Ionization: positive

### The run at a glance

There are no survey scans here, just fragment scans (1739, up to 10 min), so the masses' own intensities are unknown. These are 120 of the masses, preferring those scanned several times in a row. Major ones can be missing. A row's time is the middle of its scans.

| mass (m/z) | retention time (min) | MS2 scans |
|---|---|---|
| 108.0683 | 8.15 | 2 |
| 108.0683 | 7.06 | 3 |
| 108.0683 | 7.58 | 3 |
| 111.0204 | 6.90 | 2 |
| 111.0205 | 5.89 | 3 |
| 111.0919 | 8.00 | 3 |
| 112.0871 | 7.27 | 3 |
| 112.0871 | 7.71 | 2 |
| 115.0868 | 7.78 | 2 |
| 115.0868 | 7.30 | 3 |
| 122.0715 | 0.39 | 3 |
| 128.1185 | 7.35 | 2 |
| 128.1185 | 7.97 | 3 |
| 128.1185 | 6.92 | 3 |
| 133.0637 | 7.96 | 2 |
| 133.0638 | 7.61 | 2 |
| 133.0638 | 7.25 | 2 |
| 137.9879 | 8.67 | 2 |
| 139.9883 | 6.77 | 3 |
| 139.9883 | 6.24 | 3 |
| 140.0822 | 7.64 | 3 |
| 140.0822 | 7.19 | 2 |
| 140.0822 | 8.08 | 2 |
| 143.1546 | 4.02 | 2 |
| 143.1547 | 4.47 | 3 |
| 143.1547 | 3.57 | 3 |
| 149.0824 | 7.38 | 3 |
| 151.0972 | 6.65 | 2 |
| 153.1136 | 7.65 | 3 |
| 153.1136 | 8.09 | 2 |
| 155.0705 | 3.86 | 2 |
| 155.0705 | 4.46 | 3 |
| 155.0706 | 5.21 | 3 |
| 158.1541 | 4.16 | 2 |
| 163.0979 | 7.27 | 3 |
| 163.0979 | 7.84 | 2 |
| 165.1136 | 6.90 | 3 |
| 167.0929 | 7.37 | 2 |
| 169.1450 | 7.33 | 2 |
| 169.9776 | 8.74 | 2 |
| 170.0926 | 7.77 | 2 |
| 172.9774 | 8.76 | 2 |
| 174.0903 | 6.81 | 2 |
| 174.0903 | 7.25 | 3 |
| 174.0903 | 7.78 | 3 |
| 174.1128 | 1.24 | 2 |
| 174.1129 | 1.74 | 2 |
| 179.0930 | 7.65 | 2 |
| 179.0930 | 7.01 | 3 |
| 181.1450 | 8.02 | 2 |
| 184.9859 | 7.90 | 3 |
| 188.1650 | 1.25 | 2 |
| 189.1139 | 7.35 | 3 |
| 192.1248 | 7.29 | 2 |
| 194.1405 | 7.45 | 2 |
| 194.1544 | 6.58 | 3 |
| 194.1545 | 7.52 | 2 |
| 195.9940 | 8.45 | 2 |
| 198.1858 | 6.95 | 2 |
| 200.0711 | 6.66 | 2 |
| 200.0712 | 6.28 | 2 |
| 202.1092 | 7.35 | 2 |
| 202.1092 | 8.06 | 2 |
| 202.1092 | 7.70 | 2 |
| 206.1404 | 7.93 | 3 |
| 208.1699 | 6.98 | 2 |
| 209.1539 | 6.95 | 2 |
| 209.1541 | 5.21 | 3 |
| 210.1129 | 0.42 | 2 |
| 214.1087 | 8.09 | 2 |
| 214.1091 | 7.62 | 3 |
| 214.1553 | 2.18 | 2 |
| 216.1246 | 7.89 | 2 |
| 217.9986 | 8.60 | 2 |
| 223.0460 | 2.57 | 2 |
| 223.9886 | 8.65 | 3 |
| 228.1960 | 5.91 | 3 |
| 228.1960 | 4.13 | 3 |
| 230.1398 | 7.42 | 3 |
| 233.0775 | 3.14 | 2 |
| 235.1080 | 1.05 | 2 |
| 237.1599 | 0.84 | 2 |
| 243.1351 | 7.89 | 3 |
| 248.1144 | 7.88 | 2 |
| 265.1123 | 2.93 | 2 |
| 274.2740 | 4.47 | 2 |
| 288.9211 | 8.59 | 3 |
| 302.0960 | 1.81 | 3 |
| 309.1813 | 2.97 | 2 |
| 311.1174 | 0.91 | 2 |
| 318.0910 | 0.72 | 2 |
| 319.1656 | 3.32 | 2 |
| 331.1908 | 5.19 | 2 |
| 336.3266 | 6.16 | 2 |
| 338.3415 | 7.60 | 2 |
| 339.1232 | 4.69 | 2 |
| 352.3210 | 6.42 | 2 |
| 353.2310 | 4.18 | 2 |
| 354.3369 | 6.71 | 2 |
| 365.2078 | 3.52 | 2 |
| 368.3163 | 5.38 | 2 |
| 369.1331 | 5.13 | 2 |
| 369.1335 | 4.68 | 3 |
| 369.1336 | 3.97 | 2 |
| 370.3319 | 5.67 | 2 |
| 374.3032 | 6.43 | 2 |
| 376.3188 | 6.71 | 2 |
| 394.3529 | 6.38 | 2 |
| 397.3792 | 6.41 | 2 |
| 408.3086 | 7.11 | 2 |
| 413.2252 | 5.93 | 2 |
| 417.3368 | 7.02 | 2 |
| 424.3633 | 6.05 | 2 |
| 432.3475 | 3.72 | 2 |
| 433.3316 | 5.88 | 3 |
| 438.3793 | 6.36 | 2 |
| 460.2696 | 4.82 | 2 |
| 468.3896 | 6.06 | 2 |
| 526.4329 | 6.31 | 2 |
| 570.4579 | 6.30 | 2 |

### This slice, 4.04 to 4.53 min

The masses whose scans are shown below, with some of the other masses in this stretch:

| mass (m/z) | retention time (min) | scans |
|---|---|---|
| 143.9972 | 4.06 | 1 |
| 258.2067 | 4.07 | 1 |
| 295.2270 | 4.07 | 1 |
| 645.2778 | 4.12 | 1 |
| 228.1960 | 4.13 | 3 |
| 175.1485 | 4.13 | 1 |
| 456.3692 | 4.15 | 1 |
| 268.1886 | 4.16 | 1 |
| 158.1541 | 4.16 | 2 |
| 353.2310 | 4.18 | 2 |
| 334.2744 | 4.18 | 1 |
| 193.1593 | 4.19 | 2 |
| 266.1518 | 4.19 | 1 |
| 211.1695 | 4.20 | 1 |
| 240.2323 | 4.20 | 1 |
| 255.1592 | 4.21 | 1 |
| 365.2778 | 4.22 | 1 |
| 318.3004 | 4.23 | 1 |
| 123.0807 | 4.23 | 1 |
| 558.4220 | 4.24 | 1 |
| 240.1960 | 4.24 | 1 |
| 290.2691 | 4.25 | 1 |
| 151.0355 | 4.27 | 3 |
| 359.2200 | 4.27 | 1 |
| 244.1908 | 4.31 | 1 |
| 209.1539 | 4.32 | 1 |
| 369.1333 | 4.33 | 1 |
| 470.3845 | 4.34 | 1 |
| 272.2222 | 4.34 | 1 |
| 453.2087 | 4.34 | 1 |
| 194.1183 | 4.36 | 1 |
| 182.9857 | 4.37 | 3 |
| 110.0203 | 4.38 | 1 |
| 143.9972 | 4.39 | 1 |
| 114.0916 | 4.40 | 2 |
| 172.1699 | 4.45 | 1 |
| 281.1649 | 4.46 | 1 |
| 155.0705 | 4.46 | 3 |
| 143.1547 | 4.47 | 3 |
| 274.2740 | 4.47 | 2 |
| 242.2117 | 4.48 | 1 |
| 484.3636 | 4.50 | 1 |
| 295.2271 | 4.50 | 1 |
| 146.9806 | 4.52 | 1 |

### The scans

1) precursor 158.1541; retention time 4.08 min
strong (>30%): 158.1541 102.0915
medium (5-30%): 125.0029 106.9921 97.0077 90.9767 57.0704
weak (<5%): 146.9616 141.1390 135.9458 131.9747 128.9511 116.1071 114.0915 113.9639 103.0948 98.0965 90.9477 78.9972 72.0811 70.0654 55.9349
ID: Composition C9H20NO+; not identified further.
Fragment ions: 57.0704 C4H9+; 72.0811 C4H10N+ loss of C5H10O; 98.0965 C6H12N+ loss of C3H8O; 102.0915 C5H12NO+ loss of C4H8; 158.1541 C9H20NO+ (precursor)

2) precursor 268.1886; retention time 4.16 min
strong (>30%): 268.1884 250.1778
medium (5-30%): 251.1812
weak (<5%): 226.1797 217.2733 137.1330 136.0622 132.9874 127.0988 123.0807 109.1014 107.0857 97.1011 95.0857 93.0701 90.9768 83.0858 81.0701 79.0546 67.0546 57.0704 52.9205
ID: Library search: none. Formula candidates: C13H27NNaO3+ 0.23. Mass differences fit H2O to 250.1778.

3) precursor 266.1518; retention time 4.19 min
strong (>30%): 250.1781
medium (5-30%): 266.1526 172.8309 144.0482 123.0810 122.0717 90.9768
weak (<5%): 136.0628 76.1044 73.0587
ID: Ion formula probably C13H25KNO2+. This ion alone may not settle the call. Some main peaks are unassigned, so the spectrum may be mixed.

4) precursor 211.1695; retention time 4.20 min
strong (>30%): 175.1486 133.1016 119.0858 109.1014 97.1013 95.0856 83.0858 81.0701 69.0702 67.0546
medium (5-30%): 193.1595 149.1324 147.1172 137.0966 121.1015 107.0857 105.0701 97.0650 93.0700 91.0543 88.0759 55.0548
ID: Probably FA 13:1;O, C13H24O3, as [M+H-H2O]+.
Fragment ions: 55.0548 C4H7+; 67.0546 C5H7+; 69.0702 C5H9+; 81.0701 C6H9+; 83.0858 C6H11+; 91.0543 C7H7+; 93.0700 C7H9+; 95.0856 C7H11+; 97.0650 C6H9O+; 97.1013 C7H13+; 105.0701 C8H9+; 107.0857 C8H11+; 109.1014 C8H13+; 121.1015 C9H13+ loss of C4H10O2; 133.1016 C10H13+; 137.0966 C9H13O+ loss of C4H10O; 147.1172 C11H15+; 149.1324 C11H17+ loss of C2H6O2; 175.1486 C13H19+ loss of 2 H2O; 193.1595 C13H21O+ loss of H2O

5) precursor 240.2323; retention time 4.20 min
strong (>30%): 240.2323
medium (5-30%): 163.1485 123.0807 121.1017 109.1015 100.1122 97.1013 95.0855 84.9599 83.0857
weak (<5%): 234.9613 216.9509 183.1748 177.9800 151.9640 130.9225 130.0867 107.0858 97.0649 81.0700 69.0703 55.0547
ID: Likely formula C15H29NO ([M+H]+, ion C15H30NO+).
Fragment ions: 55.0547 C4H7+; 69.0703 C5H9+; 81.0700 C6H9+; 83.0857 C6H11+; 95.0855 C7H11+; 97.0649 C6H9O+; 97.1013 C7H13+; 100.1122 C6H14N+; 107.0858 C8H11+; 109.1015 C8H13+; 121.1017 C9H13+; 123.0807 C8H11O+; 163.1485 C12H19+; 183.1748 C12H23O+ loss of C3H7N; 240.2323 C15H30NO+ (precursor)

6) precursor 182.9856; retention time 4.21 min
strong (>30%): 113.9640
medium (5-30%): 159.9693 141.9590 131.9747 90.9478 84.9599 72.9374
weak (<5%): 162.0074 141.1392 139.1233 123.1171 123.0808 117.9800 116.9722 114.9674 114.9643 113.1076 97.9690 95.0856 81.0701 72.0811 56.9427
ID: Likely inorganic or metal-containing ion.

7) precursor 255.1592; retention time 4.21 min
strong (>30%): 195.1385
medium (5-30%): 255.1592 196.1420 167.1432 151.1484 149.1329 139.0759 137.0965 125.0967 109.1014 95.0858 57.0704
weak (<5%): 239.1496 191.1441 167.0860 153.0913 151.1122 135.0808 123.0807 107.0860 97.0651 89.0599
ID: Likely formula C14H22O4 ([M+H]+, ion C14H23O4+).
Fragment ions: 57.0704 C4H9+; 95.0858 C7H11+; 107.0860 C8H11+; 109.1014 C8H13+; 125.0967 C8H13O+; 137.0965 C9H13O+; 139.0759 C8H11O2+; 149.1329 C11H17+; 151.1484 C11H19+; 167.1432 C11H19O+ loss of C3H4O3; 195.1385 C12H19O2+ loss of C2H4O2; 255.1592 C14H23O4+ (precursor)

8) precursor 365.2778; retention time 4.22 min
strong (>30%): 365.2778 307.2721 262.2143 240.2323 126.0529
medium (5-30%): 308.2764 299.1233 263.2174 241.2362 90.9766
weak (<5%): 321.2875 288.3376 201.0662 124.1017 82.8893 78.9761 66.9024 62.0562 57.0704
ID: [M+Na]+ of C19H38N2O3: Lauramidopropyl betaine, CCCCCCCCCCCC(=O)NCCC[N+](C)(C)CC(=O)[O-], or an isomer much like it.
Fragment ions: 126.0529 C4H9NNaO2+; 240.2323 C15H30NO+; 262.2143 C15H29NNaO+; 307.2721 C17H36N2NaO+ loss of C2H2O2; 365.2778 C19H38N2NaO3+ (precursor)

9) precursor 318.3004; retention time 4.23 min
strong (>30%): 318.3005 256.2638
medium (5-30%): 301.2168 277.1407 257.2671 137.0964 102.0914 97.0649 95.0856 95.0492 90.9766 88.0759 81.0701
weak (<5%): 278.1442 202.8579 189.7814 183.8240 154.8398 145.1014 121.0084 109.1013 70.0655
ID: Likely formula C18H39NO3 ([M+H]+, ion C18H40NO3+).
Fragment ions: 70.0655 C4H8N+; 81.0701 C6H9+; 88.0759 C4H10NO+; 95.0492 C6H7O+; 95.0856 C7H11+; 97.0649 C6H9O+; 102.0914 C5H12NO+; 109.1013 C8H13+; 137.0964 C9H13O+; 256.2638 C16H34NO+ loss of C2H6O2; 318.3005 C18H40NO3+ (precursor)

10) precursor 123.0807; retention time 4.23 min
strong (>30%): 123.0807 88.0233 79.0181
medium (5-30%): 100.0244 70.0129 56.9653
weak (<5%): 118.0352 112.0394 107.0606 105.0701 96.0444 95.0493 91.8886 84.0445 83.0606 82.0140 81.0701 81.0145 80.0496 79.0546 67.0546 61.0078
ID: Likely formula C8H10O ([M+H]+, ion C8H11O+).

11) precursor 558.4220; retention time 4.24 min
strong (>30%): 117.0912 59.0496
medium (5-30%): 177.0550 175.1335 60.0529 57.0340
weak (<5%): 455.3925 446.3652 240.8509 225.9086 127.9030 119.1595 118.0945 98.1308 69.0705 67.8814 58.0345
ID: PPG (9), CC(O)COC(C)COC(C)COC(C)COC(C)COC(C)COC(C)COC(C)COC(C)CO; C27H56O10, [M+NH4]+. No standard was run.
Candidates for C27H56O10 [M+NH4]+, with the chance of each: 94% PPG (9), CC(O)COC(C)COC(C)COC(C)COC(C)COC(C)COC(C)COC(C)COC(C)CO; 6% something else
Fragment ions: 57.0340 C3H5O+; 59.0496 C3H7O+; 69.0705 C5H9+; 117.0912 C6H13O2+; 175.1335 C9H19O3+; 177.0550 C10H9O3+

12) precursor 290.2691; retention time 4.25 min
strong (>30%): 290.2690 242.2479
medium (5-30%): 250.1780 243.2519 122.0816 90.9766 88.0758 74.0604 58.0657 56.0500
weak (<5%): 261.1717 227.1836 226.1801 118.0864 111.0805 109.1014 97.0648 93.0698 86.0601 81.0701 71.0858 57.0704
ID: Likely formula C16H35NO3 ([M+H]+, ion C16H36NO3+).
Candidates for C16H35NO3 [M+H]+, with the chance of each: 49% N,N-bis(2-hydroxyethyl)dodecan-1-amine oxide, CCCCCCCCCCCC[N+]([O-])(CCO)CCO; 51% something else
Fragment ions: 56.0500 C3H6N+; 57.0704 C4H9+; 58.0657 C3H8N+; 71.0858 C5H11+; 74.0604 C3H8NO+; 88.0758 C4H10NO+; 97.0648 C6H9O+; 118.0864 C5H12NO2+; 122.0816 C4H12NO3+; 242.2479 C15H32NO+ loss of CH4O2; 290.2690 C16H36NO3+ (precursor)

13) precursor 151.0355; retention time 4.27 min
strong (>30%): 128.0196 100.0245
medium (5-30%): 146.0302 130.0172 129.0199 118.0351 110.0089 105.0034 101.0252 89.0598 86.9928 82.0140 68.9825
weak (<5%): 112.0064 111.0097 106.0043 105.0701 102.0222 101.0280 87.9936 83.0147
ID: Likely magnesium adduct ion: MgC5H7N2O2+.

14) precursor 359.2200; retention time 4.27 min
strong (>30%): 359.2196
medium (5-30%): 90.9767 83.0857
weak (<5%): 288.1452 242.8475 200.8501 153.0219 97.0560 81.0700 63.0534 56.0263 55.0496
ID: Ion formula probably C20H32NaO4+.

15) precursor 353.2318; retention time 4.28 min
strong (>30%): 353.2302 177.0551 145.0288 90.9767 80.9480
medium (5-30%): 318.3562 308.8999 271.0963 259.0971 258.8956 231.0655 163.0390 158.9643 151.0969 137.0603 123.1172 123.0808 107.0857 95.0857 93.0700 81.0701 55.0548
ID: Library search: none. No formula scored well. Low-mass fragments fit 151.0969 C6H15O4+, 137.0603 C8H9O2+, 123.1172 C9H15+, 123.0808 C8H11O+, 107.0857 C8H11+, 95.0857 C7H11+, 93.0700 C7H9+, 81.0701 C6H9+, 55.0548 C4H7+.

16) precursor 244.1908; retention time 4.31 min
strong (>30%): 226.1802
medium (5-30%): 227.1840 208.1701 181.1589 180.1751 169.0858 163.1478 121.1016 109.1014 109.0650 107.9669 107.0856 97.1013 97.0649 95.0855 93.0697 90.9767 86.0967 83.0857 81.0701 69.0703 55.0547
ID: Likely formula C13H25NO3 ([M+H]+, ion C13H26NO3+).
Candidates for C13H25NO3 [M+H]+, with the chance of each: 21% 13-amino-13-oxotridecanoic acid, NC(=O)CCCCCCCCCCCC(=O)O (in silico); 79% something else
Fragment ions: 55.0547 C4H7+; 69.0703 C5H9+; 81.0701 C6H9+; 83.0857 C6H11+; 86.0967 C5H12N+; 93.0697 C7H9+; 95.0855 C7H11+; 97.0649 C6H9O+; 97.1013 C7H13+; 107.0856 C8H11+; 109.0650 C7H9O+; 109.1014 C8H13+; 121.1016 C9H13+; 163.1478 C12H19+; 180.1751 C12H22N+ loss of CH2O2 + H2O; 181.1589 C12H21O+ loss of CH5NO2; 208.1701 C13H22NO+ loss of 2 H2O; 226.1802 C13H24NO2+ loss of H2O

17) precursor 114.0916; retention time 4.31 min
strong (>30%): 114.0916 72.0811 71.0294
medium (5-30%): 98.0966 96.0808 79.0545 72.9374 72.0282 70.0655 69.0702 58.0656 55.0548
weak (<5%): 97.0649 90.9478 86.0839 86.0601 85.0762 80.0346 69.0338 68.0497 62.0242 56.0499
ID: Likely formula C6H11NO ([M+H]+, ion C6H12NO+).
Candidates for C6H11NO [M+H]+, with the chance of each: 8% 3-iminohexan-2-one, CCCC(=N)C(C)=O; 5% 2-Acetylpyrrolidine, CC(=O)C1CCCN1; 3% 5-iminohexan-2-one, CC(=N)CCC(C)=O; 84% something else
Fragment ions: 55.0548 C4H7+ loss of C2H5NO; 56.0499 C3H6N+ loss of C3H6O; 58.0656 C3H8N+ loss of C3H4O; 68.0497 C4H6N+ loss of C2H6O; 69.0338 C4H5O+ loss of C2H7N; 69.0702 C5H9+ loss of CH3NO; 70.0655 C4H8N+ loss of C2H4O; 72.0811 C4H10N+ loss of C2H2O; 79.0545 C6H7+ loss of H2O + NH3; 86.0601 C4H8NO+ loss of C2H4; 96.0808 C6H10N+ loss of H2O; 97.0649 C6H9O+ loss of NH3; 114.0916 C6H12NO+ (precursor)

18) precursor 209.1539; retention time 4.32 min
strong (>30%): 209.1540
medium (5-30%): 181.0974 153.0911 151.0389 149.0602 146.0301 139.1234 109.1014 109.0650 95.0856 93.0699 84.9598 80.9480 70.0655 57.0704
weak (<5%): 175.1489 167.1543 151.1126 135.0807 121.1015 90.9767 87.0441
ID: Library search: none. No formula scored well. Mass differences fit C4H8 to 153.0911. Low-mass fragments fit 167.1543 C10H19N2+, 139.1234 C8H15N2+, 135.0807 C9H11O+, 121.1015 C9H13+, 109.1014 C8H13+, 109.0650 C7H9O+, 95.0856 C7H11+, 93.0699 C7H9+, 87.0441 C4H7O2+, 57.0704 C4H9+.

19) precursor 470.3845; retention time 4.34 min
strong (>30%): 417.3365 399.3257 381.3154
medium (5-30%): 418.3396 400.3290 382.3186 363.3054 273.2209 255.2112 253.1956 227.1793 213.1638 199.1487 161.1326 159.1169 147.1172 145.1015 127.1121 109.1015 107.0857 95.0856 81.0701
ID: Likely formula C27H48O5 ([M+NH4]+, ion C27H52NO5+).
Candidates for C27H48O5 [M+NH4]+, with the chance of each: 14% 5beta-Bufol, CC(CCCC(C)(O)CO)C1CCC2C3C(O)CC4CC(O)CCC4(C)C3CC(O)C12C; 8% 5b-Cholestane-3a,7a,12a,24,25-pentol, CC(CCC(O)C(C)(C)O)C1CCC2C3C(O)CC4CC(O)CCC4(C)C3CC(O)C12C; 5% 5b-Cholestane-3a,7a,12a,23R,25-pentol, CC(CC(O)CC(C)(C)O)C1CCC2C3C(O)CC4CC(O)CCC4(C)C3CC(O)C12C; 4% 5beta-cholestane-3alpha,7alpha,12alpha,24,26-pentol, CC(CO)C(O)CCC(C)C1CCC2C3C(O)CC4CC(O)CCC4(C)C3CC(O)C12C; 69% something else
Fragment ions: 81.0701 C6H9+; 95.0856 C7H11+; 107.0857 C8H11+; 109.1015 C8H13+; 127.1121 C8H15O+; 145.1015 C11H13+; 147.1172 C11H15+; 159.1169 C12H15+; 161.1326 C12H17+; 199.1487 C15H19+; 213.1638 C16H21+; 227.1793 C17H23+; 253.1956 C19H25+; 255.2112 C19H27+; 381.3154 C27H41O+; 399.3257 C27H43O2+; 417.3365 C27H45O3+ loss of 2 H2O + NH3

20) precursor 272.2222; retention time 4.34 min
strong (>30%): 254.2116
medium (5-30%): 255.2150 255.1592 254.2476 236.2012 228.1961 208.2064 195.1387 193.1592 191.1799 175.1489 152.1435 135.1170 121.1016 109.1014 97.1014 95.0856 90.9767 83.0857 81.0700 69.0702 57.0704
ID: Likely formula C15H29NO3 ([M+H]+, ion C15H30NO3+).
Fragment ions: 57.0704 C4H9+; 69.0702 C5H9+; 81.0700 C6H9+; 83.0857 C6H11+; 95.0856 C7H11+; 97.1014 C7H13+; 109.1014 C8H13+; 121.1016 C9H13+; 135.1170 C10H15+; 152.1435 C10H18N+; 175.1489 C13H19+; 191.1799 C14H23+; 193.1592 C13H21O+; 195.1387 C12H19O2+; 208.2064 C14H26N+ loss of CH2O2 + H2O; 228.1961 C13H26NO2+ loss of C2H4O; 236.2012 C15H26NO+ loss of 2 H2O; 254.2116 C15H28NO2+ loss of H2O

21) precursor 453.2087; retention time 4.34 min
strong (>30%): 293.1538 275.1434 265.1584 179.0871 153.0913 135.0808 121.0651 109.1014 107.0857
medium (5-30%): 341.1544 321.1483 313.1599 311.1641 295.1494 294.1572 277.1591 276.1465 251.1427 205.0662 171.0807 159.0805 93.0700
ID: Tentatively CCC(=O)OC1(C(=O)O)C(C)CC2C3CC(F)C4=CC(=O)C=CC4(C)C3(F)C(O)CC21C or a related isomer (C24H30F2O6, [M+H]+).
Candidates for C24H30F2O6 [M+H]+, with the chance of each: 34% CCC(=O)OC1(C(=O)O)C(C)CC2C3CC(F)C4=CC(=O)C=CC4(C)C3(F)C(O)CC21C; 7% COC1(C)OC(=O)C2(O1)C(C)CC1C3CC(F)C4=CC(=O)C=CC4(C)C3(F)C(O)CC12C; 4% COC(=O)C1(OC(C)=O)C(C)CC2C3CC(F)C4=CC(=O)C=CC4(C)C3(F)C(O)CC21C; 3% CC(O)C(=O)OC1CC2(C)C(CC(C)C2C(=O)O)C2CC(F)C3=CC(=O)C=CC3(C)C12F; 3% CCC(=O)OC1CC2(C)C(CC(C)C2(O)C(=O)O)C2CC(F)C3=CC(=O)C=CC3(C)C12F; 49% something else
Fragment ions: 93.0700 C7H9+; 107.0857 C8H11+; 109.1014 C8H13+; 121.0651 C8H9O+; 135.0808 C9H11O+; 153.0913 C9H13O2+; 159.0805 C11H11O+; 171.0807 C12H11O+; 179.0871 C11H12FO+; 205.0662 C12H10FO2+; 251.1427 C18H19O+; 265.1584 C19H21O+; 311.1641 C20H23O3+; 321.1483 C21H21O3+; 341.1544 C21H22FO3+

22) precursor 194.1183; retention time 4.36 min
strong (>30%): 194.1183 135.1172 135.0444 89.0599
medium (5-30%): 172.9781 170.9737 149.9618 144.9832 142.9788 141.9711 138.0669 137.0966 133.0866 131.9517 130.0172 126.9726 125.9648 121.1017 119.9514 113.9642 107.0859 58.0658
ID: Ion formula probably C11H16NO2+. This scan alone may not settle the call.
Fragment ions: 58.0658 C3H8N+; 107.0859 C8H11+ loss of C3H5NO2; 121.1017 C9H13+ loss of C2H3NO2; 135.0444 C8H7O2+ loss of C3H9N; 135.1172 C10H15+ loss of CHNO2; 137.0966 C9H13O+ loss of C2H3NO; 138.0669 C8H10O2+•; 194.1183 C11H16NO2+ (precursor)

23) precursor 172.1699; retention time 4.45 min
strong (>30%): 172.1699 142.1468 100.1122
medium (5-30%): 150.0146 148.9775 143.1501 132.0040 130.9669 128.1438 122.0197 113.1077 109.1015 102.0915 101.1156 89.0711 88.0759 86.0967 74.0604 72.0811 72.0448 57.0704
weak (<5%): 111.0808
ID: Likely formula C10H21NO ([M+H]+, ion C10H22NO+).
Candidates for C10H21NO [M+H]+, with the chance of each: 8% N,N-Dimethyloctanamide, CCCCCCCC(=O)N(C)C; 5% N-pentylpentanamide, CCCCCNC(=O)CCCC; 5% Decanamide, CCCCCCCCCC(N)=O; 82% something else
Fragment ions: 57.0704 C4H9+; 72.0448 C3H6NO+; 72.0811 C4H10N+; 74.0604 C3H8NO+ loss of C7H14; 86.0967 C5H12N+ loss of C5H10O; 88.0759 C4H10NO+ loss of C6H12; 100.1122 C6H14N+ loss of C4H8O; 102.0915 C5H12NO+ loss of C5H10; 109.1015 C8H13+; 128.1438 C8H18N+ loss of C2H4O; 172.1699 C10H22NO+ (precursor)

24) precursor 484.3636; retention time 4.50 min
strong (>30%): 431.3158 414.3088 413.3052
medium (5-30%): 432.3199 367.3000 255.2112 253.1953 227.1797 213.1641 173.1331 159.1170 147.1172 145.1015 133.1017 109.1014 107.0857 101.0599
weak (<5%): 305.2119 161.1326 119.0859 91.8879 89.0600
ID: Likely formula C27H46O6 ([M+NH4]+, ion C27H50NO6+).
Candidates for C27H46O6 [M+NH4]+, with the chance of each: 13% CC(CCC(O)C(C)C(=O)O)C1CCC2C3C(O)CC4CC(O)CCC4(C)C3CC(O)C12C; 11% CC(CCCC(C)(O)C(=O)O)C1CCC2C3C(O)CC4CC(O)CCC4(C)C3CC(O)C12C; 3% CC(CCC(O)C(C)C(=O)O)C1C(O)CC2C3C(O)CC4CC(O)CCC4(C)C3CCC21C; 73% something else
Fragment ions: 101.0599 C5H9O2+; 107.0857 C8H11+; 109.1014 C8H13+; 119.0859 C9H11+; 133.1017 C10H13+; 145.1015 C11H13+; 147.1172 C11H15+; 159.1170 C12H15+; 161.1326 C12H17+; 173.1331 C13H17+; 213.1641 C16H21+; 227.1797 C17H23+; 253.1953 C19H25+; 255.2112 C19H27+; 367.3000 C26H39O+; 413.3052 C27H41O3+; 431.3158 C27H43O4+ loss of 2 H2O + NH3

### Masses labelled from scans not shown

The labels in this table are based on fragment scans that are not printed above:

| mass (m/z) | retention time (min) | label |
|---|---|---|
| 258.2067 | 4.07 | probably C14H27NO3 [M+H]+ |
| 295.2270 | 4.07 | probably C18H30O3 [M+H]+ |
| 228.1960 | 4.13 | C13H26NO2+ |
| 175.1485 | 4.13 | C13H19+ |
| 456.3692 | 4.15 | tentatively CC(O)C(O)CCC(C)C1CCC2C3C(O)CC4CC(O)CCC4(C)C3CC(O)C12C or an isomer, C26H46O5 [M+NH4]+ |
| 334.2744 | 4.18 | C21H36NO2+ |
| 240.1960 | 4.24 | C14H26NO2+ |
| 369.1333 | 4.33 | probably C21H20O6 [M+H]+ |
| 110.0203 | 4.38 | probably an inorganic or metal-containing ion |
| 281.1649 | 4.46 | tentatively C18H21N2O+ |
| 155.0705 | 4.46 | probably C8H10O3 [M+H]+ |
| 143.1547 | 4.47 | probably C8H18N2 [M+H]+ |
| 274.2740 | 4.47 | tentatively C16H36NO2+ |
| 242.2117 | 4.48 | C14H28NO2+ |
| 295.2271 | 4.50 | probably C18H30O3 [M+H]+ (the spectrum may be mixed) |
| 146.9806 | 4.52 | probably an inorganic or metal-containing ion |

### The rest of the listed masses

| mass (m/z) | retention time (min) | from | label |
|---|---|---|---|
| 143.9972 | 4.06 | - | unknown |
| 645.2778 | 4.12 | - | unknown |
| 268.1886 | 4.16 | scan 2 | unknown |
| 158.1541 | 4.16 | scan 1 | C9H20NO+ |
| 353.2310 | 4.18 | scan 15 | unknown |
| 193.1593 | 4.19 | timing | probably [M+H-2H2O]+ of the molecule that gives 211.1695 (likely FA 13:1;O) |
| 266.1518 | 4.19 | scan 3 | tentatively C13H25KNO2+ (the spectrum may be mixed) |
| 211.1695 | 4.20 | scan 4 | likely FA 13:1;O, C13H24O3 [M+H-H2O]+ |
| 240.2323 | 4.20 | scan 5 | probably C15H29NO [M+H]+ |
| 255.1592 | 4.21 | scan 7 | probably C14H22O4 [M+H]+ |
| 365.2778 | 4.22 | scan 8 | Lauramidopropyl betaine or an isomer, C19H38N2O3 [M+Na]+, usually a lab contaminant |
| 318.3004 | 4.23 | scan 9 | probably C18H39NO3 [M+H]+ |
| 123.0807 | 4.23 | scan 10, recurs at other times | probably C8H10O [M+H]+ (perhaps background, or a peak's tail) |
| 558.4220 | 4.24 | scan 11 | PPG (9), C27H56O10 [M+NH4]+, usually a lab contaminant |
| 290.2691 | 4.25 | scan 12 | probably C16H35NO3 [M+H]+ |
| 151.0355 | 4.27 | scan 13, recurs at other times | probably a magnesium adduct ion (perhaps background, or a peak's tail) |
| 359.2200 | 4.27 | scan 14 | tentatively C20H32NaO4+ |
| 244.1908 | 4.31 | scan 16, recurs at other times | probably C13H25NO3 [M+H]+ (perhaps background, or a peak's tail) |
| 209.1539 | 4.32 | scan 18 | unknown |
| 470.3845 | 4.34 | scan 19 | probably C27H48O5 [M+NH4]+ |
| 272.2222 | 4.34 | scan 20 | probably C15H29NO3 [M+H]+ |
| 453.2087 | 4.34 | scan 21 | tentatively CCC(=O)OC1(C(=O)O)C(C)CC2C3CC(F)C4=CC(=O)C=CC4(C)C3(F)C(O)CC21C or an isomer, C24H30F2O6 [M+H]+ |
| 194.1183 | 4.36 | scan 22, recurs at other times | tentatively C11H16NO2+ (perhaps background, or a peak's tail) |
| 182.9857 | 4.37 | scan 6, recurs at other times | probably an inorganic or metal-containing ion (perhaps background, or a peak's tail) |
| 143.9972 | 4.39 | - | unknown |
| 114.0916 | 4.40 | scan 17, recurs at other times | probably C6H11NO [M+H]+ (perhaps background, or a peak's tail) |
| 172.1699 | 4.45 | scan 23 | probably C10H21NO [M+H]+ |
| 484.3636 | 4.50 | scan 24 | probably C27H46O6 [M+NH4]+ |

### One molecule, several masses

- At 4.20 min, 2 masses probably come from one molecule, likely FA 13:1;O (C13H24O3): 211.1695 [M+H-H2O]+ and 193.1593 [M+H-2H2O]+.